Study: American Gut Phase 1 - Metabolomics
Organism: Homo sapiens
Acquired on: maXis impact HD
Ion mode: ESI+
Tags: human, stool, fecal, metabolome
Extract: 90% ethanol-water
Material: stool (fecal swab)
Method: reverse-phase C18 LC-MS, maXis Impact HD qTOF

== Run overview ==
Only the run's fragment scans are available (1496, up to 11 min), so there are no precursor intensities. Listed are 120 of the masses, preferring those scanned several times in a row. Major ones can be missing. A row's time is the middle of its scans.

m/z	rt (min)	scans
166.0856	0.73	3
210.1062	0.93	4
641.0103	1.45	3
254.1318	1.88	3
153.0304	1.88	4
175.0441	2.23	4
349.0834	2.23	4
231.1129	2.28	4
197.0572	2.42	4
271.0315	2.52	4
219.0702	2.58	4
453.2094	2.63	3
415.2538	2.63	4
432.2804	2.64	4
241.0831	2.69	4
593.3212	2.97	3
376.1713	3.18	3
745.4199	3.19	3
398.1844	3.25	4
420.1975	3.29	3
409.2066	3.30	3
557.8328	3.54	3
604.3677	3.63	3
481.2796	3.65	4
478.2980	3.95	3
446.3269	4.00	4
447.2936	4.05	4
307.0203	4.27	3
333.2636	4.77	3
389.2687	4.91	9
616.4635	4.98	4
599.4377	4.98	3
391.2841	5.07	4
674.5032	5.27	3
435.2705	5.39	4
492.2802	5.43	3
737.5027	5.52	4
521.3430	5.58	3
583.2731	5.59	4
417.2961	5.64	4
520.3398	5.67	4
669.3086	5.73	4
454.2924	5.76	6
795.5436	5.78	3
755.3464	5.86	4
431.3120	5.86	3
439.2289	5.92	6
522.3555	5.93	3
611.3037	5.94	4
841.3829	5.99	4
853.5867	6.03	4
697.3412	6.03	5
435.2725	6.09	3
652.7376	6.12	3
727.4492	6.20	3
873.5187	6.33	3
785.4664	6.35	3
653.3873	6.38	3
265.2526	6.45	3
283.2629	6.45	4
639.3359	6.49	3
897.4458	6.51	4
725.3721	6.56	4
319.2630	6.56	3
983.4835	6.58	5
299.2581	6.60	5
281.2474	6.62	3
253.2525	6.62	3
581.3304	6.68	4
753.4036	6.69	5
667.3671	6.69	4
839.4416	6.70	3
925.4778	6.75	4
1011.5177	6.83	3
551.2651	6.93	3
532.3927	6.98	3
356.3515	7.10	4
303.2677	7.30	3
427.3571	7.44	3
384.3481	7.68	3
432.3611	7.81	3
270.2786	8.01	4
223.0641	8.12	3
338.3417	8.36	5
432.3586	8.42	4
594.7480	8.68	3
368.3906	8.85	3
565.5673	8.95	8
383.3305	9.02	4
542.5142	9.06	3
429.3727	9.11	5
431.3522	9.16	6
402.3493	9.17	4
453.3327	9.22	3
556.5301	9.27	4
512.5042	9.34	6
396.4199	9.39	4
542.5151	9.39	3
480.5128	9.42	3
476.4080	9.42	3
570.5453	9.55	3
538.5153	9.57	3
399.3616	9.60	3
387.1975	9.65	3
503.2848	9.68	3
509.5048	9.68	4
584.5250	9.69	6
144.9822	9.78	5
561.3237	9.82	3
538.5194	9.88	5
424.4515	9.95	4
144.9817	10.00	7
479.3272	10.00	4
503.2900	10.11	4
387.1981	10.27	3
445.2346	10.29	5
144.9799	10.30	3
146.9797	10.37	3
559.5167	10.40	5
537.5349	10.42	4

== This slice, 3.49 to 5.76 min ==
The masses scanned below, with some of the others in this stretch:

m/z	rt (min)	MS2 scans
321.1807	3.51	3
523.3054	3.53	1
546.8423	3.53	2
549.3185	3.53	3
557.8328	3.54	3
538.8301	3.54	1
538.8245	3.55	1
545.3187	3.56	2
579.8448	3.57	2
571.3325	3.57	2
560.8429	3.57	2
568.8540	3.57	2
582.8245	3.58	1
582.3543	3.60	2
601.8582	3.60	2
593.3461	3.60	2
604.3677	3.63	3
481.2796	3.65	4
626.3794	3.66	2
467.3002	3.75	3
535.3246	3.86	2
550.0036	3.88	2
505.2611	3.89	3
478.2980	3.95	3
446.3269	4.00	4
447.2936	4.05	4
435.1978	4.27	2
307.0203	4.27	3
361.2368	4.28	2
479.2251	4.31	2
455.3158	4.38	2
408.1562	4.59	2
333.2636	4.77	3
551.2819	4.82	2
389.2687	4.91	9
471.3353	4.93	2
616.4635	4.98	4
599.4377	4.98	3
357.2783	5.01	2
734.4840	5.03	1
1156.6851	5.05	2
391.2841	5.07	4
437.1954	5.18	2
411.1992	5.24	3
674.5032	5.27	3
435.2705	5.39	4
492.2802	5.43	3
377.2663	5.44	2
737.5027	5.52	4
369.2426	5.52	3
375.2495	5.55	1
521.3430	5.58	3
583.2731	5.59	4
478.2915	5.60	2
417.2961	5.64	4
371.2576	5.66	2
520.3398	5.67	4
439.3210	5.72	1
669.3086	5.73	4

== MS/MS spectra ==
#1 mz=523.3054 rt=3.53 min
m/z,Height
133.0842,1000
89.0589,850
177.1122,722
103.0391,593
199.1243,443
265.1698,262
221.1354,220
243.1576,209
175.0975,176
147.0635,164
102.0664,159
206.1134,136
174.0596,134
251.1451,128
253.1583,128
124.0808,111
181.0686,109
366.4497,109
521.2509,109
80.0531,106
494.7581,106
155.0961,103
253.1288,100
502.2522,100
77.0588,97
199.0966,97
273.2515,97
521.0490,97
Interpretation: By mass alone: 103.0391 C4H7O3+, 89.0589 C4H9O2+, 77.0588 C3H9O2+. Possible markers: 89.0589 (polyethylene glycol unit). Formula: undetermined. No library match.

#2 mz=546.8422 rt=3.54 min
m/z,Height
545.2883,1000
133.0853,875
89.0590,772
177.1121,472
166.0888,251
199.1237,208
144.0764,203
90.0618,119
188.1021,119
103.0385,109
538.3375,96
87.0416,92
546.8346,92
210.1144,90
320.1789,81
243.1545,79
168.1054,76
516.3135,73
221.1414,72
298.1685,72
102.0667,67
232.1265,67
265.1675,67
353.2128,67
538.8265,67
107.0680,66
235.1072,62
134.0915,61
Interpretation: By mass alone: 103.0385 C4H7O3+, 89.0590 C4H9O2+. Possible markers: 89.0590 (polyethylene glycol unit). Formula: undetermined. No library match.

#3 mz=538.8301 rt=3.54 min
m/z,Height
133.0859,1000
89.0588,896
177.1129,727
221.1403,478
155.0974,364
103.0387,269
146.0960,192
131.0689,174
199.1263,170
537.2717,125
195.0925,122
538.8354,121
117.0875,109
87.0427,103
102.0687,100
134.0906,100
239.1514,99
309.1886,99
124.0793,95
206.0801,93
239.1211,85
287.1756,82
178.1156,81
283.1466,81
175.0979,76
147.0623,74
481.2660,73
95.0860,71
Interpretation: By mass alone: 146.0960 C10H12N+, 133.0859 C6H13O3+, 103.0387 C4H7O3+, 95.0860 C7H11+, 89.0588 C4H9O2+. Possible markers: 133.0859 (polyethylene glycol unit), 89.0588 (polyethylene glycol unit). Formula: undetermined. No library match.

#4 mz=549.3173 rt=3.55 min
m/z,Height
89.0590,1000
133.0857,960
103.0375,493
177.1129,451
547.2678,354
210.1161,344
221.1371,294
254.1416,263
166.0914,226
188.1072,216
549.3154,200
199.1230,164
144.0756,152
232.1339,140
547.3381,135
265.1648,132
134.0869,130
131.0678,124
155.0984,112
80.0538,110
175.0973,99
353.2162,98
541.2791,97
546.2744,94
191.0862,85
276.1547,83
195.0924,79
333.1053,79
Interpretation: By mass alone: 144.0756 C5H10N3O2+, 89.0590 C4H9O2+. Possible markers: 89.0590 (polyethylene glycol unit). Formula: undetermined. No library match.

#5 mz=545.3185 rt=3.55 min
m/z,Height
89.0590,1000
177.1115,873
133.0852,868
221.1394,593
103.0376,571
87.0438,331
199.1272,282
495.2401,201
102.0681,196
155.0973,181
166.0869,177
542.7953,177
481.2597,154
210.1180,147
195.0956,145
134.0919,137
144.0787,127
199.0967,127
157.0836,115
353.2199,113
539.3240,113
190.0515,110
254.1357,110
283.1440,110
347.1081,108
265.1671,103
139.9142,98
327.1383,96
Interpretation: Tentative composition C24H49O13+. Estimated probability 0.84.
Peaks:
199.0967 C10H15O4+
177.1115 C8H17O4+
133.0852 C6H13O3+
89.0590 C4H9O2+
87.0438 C4H7O2+

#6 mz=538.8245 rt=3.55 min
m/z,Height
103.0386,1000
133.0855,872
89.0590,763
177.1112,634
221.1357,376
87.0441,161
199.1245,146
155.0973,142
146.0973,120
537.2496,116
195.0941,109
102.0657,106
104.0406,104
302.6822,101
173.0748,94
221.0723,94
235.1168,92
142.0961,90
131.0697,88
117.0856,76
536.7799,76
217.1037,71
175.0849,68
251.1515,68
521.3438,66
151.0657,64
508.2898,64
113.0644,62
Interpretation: By mass alone: 103.0386 C4H7O3+, 102.0657 C3H8N3O+, 89.0590 C4H9O2+, 87.0441 C4H7O2+. Possible markers: 89.0590 (polyethylene glycol unit). Formula: undetermined. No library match.

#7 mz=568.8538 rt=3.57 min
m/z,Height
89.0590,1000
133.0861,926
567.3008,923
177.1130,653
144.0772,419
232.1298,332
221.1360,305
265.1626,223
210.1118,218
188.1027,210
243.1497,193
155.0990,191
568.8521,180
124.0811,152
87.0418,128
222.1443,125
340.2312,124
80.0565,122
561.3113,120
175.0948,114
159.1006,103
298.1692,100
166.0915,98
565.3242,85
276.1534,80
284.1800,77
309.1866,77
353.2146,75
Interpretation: By mass alone: 133.0861 C6H13O3+, 89.0590 C4H9O2+. Possible markers: 133.0861 (polyethylene glycol unit), 89.0590 (polyethylene glycol unit). Formula: undetermined. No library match.

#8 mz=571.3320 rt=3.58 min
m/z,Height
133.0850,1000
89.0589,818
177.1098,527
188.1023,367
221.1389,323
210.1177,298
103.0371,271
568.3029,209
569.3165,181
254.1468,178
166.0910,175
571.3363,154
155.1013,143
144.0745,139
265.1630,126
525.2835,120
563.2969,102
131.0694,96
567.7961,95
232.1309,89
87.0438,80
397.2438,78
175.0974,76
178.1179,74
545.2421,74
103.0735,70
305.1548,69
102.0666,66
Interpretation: Tentative composition C26H51O13+. This ion alone may not settle the call.

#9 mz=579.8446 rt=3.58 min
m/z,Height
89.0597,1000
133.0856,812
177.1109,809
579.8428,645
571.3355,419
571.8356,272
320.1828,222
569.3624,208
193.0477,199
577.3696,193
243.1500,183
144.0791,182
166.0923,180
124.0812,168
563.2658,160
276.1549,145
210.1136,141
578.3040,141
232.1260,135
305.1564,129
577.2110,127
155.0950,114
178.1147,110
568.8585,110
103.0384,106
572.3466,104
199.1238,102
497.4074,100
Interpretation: By mass alone: 103.0384 C4H7O3+, 89.0597 C4H9O2+. Possible markers: 89.0597 (polyethylene glycol unit). Formula: undetermined. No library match.

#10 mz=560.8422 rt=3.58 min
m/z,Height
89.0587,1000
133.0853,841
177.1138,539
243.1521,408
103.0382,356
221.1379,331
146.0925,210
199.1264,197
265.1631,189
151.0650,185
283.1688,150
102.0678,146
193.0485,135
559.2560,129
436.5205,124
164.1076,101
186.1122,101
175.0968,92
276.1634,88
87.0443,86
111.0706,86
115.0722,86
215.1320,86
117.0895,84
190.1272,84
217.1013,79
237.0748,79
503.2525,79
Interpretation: By mass alone: 164.1076 C10H14NO+, 103.0382 C4H7O3+, 89.0587 C4H9O2+, 87.0443 C4H7O2+. Possible markers: 89.0587 (polyethylene glycol unit). Formula: undetermined. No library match.

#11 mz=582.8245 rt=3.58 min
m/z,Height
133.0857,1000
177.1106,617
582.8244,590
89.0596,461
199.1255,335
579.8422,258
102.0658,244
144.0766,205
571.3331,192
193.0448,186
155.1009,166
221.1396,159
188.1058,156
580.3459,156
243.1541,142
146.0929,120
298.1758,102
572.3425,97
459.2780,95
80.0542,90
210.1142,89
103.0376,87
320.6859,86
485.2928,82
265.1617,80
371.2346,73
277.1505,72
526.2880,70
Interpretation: By mass alone: 102.0658 C3H8N3O+, 89.0596 C4H9O2+. Possible markers: 89.0596 (polyethylene glycol unit). Formula: undetermined. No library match.

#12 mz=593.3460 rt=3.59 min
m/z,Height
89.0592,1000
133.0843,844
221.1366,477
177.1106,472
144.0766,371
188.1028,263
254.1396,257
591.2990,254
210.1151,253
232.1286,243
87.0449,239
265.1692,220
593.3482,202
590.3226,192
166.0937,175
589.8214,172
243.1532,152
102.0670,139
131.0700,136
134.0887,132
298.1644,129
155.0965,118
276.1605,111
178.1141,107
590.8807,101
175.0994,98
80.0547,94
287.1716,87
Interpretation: By mass alone: 89.0592 C4H9O2+, 87.0449 C4H7O2+. Possible markers: 89.0592 (polyethylene glycol unit). Formula: undetermined. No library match.

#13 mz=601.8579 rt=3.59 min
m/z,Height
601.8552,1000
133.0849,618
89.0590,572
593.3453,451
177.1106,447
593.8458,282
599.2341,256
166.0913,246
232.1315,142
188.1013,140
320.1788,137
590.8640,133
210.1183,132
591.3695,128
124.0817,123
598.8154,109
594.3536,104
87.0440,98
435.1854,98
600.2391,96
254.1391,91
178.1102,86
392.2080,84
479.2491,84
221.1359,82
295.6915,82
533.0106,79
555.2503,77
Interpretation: By mass alone: 89.0590 C4H9O2+, 87.0440 C4H7O2+. Possible markers: 89.0590 (polyethylene glycol unit). Formula: undetermined. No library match.

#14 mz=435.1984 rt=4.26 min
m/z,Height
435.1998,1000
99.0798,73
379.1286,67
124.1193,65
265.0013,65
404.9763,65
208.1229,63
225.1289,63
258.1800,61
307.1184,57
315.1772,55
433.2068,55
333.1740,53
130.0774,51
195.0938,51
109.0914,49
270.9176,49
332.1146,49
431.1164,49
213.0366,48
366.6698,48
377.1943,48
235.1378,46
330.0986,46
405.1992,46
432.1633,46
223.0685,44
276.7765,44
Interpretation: Tentative composition C21H32NaO8+.

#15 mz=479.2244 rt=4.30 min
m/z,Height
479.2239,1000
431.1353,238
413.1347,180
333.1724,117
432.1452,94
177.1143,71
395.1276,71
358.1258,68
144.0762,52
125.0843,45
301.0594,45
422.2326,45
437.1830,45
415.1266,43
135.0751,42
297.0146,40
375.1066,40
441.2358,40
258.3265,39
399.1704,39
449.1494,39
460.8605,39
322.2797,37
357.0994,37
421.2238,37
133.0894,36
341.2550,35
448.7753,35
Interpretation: By mass alone: 144.0762 C5H10N3O2+. Formula: undetermined. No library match.

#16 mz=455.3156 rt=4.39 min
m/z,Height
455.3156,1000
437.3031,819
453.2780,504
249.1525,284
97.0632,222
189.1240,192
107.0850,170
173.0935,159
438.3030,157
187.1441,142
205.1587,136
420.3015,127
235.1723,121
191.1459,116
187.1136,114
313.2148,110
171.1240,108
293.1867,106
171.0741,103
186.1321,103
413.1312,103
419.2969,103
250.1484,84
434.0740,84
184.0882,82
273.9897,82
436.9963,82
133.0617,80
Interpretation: Tentative composition C29H43O4+.

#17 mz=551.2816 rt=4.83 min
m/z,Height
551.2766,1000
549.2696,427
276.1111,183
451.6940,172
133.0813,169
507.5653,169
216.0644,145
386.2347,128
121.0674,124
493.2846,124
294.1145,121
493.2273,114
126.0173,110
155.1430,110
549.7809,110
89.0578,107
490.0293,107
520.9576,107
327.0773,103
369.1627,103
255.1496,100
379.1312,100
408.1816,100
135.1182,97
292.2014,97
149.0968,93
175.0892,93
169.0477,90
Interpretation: By mass alone: 155.1430 C10H19O+, 149.0968 C10H13O+. Formula: undetermined. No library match.

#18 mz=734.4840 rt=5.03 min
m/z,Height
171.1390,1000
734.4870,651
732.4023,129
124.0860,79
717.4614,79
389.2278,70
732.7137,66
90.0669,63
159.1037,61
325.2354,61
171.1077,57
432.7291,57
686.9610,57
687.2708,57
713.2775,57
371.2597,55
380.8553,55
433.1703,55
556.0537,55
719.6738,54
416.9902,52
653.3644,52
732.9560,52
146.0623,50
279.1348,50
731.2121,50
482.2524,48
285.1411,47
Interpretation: Tentative composition C34H72NO15+. This scan alone may not settle the call.

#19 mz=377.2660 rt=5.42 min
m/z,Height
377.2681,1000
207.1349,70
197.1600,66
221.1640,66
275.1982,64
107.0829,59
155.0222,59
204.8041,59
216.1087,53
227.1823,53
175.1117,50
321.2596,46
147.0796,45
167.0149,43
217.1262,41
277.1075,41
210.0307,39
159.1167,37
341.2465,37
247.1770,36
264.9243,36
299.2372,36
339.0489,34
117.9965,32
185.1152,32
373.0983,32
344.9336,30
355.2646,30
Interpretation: Tentative composition C21H38NaO4+.

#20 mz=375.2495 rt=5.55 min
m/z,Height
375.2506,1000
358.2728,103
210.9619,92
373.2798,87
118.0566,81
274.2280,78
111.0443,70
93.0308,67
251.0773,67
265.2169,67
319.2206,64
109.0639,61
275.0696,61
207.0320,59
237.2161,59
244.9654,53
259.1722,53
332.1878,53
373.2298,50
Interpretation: Tentative composition C21H36NaO4+. This ion alone may not settle the call.

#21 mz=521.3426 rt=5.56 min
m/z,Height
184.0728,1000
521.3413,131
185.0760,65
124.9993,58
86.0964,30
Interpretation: Tentatively the lipid LPC 18:2 (C26H50NO7P, [M+H]+). The selected precursor is its M+1 isotope peak. Estimated probability 0.60.

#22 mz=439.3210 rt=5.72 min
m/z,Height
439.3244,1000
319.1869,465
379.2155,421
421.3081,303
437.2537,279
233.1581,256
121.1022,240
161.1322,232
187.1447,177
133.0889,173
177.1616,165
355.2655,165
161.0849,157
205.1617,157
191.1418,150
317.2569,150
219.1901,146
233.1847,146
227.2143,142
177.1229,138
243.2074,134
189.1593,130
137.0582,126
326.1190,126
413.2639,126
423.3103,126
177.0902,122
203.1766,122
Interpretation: Tentative composition C29H43O3+.

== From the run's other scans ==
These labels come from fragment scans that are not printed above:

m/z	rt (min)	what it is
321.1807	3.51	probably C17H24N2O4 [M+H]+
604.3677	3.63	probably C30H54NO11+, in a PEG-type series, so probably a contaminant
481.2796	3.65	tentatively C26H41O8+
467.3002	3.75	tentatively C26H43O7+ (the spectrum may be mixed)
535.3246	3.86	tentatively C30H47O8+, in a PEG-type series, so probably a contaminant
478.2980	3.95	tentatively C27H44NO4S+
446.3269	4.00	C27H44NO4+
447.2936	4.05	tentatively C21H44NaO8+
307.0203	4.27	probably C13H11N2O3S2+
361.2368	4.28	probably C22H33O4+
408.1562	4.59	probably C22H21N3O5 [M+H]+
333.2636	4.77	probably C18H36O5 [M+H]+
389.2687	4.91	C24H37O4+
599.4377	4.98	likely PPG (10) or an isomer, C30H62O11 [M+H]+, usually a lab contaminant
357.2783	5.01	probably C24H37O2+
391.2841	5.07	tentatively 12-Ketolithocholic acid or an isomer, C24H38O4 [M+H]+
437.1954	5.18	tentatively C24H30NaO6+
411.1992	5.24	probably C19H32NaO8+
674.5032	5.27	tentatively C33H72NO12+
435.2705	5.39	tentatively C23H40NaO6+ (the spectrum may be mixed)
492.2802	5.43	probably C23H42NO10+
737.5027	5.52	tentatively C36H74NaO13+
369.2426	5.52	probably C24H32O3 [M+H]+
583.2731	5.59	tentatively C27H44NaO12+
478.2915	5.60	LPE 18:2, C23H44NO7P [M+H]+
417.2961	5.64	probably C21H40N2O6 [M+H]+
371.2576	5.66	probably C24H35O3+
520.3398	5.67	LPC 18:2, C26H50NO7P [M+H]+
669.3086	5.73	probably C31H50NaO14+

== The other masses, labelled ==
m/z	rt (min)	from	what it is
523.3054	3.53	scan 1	not assigned
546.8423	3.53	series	probably a PEG-type polymer or detergent, one of a series with steps of C2H4O
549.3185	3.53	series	probably a PEG-type polymer or detergent, one of a series with steps of C2H4O
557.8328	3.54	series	probably a PEG-type polymer or detergent, one of a series with steps of C2H4O
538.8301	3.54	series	probably a PEG-type polymer or detergent, one of a series with steps of C2H4O
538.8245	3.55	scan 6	not assigned
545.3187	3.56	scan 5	tentatively C24H49O13+
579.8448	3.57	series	probably a PEG-type polymer or detergent, one of a series with steps of C2H4O
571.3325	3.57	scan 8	tentatively C26H51O13+, in a PEG-type series, so probably a contaminant
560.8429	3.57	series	probably a PEG-type polymer or detergent, one of a series with steps of C2H4O
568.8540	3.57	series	probably a PEG-type polymer or detergent, one of a series with steps of C2H4O
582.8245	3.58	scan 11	not assigned
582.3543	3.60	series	probably a PEG-type polymer or detergent, one of a series with steps of C2H4O
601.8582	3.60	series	probably a PEG-type polymer or detergent, one of a series with steps of C2H4O
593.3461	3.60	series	probably a PEG-type polymer or detergent, one of a series with steps of C2H4O
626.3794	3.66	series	probably a PEG-type polymer or detergent, one of a series with steps of C2H4O
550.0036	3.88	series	probably a PEG-type polymer or detergent, one of a series with steps of C2H4O
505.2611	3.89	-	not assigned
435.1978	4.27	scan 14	tentatively C21H32NaO8+
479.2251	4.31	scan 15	not assigned
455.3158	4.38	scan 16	tentatively C29H43O4+
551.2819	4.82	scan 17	not assigned
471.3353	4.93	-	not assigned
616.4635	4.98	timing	probably [M+NH4]+ of the molecule that gives 599.4377 (likely PPG (10) or an isomer), usually a lab contaminant
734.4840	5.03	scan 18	tentatively C34H72NO15+
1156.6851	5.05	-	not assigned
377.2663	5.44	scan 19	tentatively C21H38NaO4+
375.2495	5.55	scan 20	tentatively C21H36NaO4+
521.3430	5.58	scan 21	perhaps an isotope peak of C26H51NO7P+
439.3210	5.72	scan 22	tentatively C29H43O3+

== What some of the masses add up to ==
- At 4.98 min, 2 masses probably come from one molecule, likely PPG (10) or an isomer (C30H62O11), usually a lab contaminant: 599.4377 [M+H]+ and 616.4635 [M+NH4]+.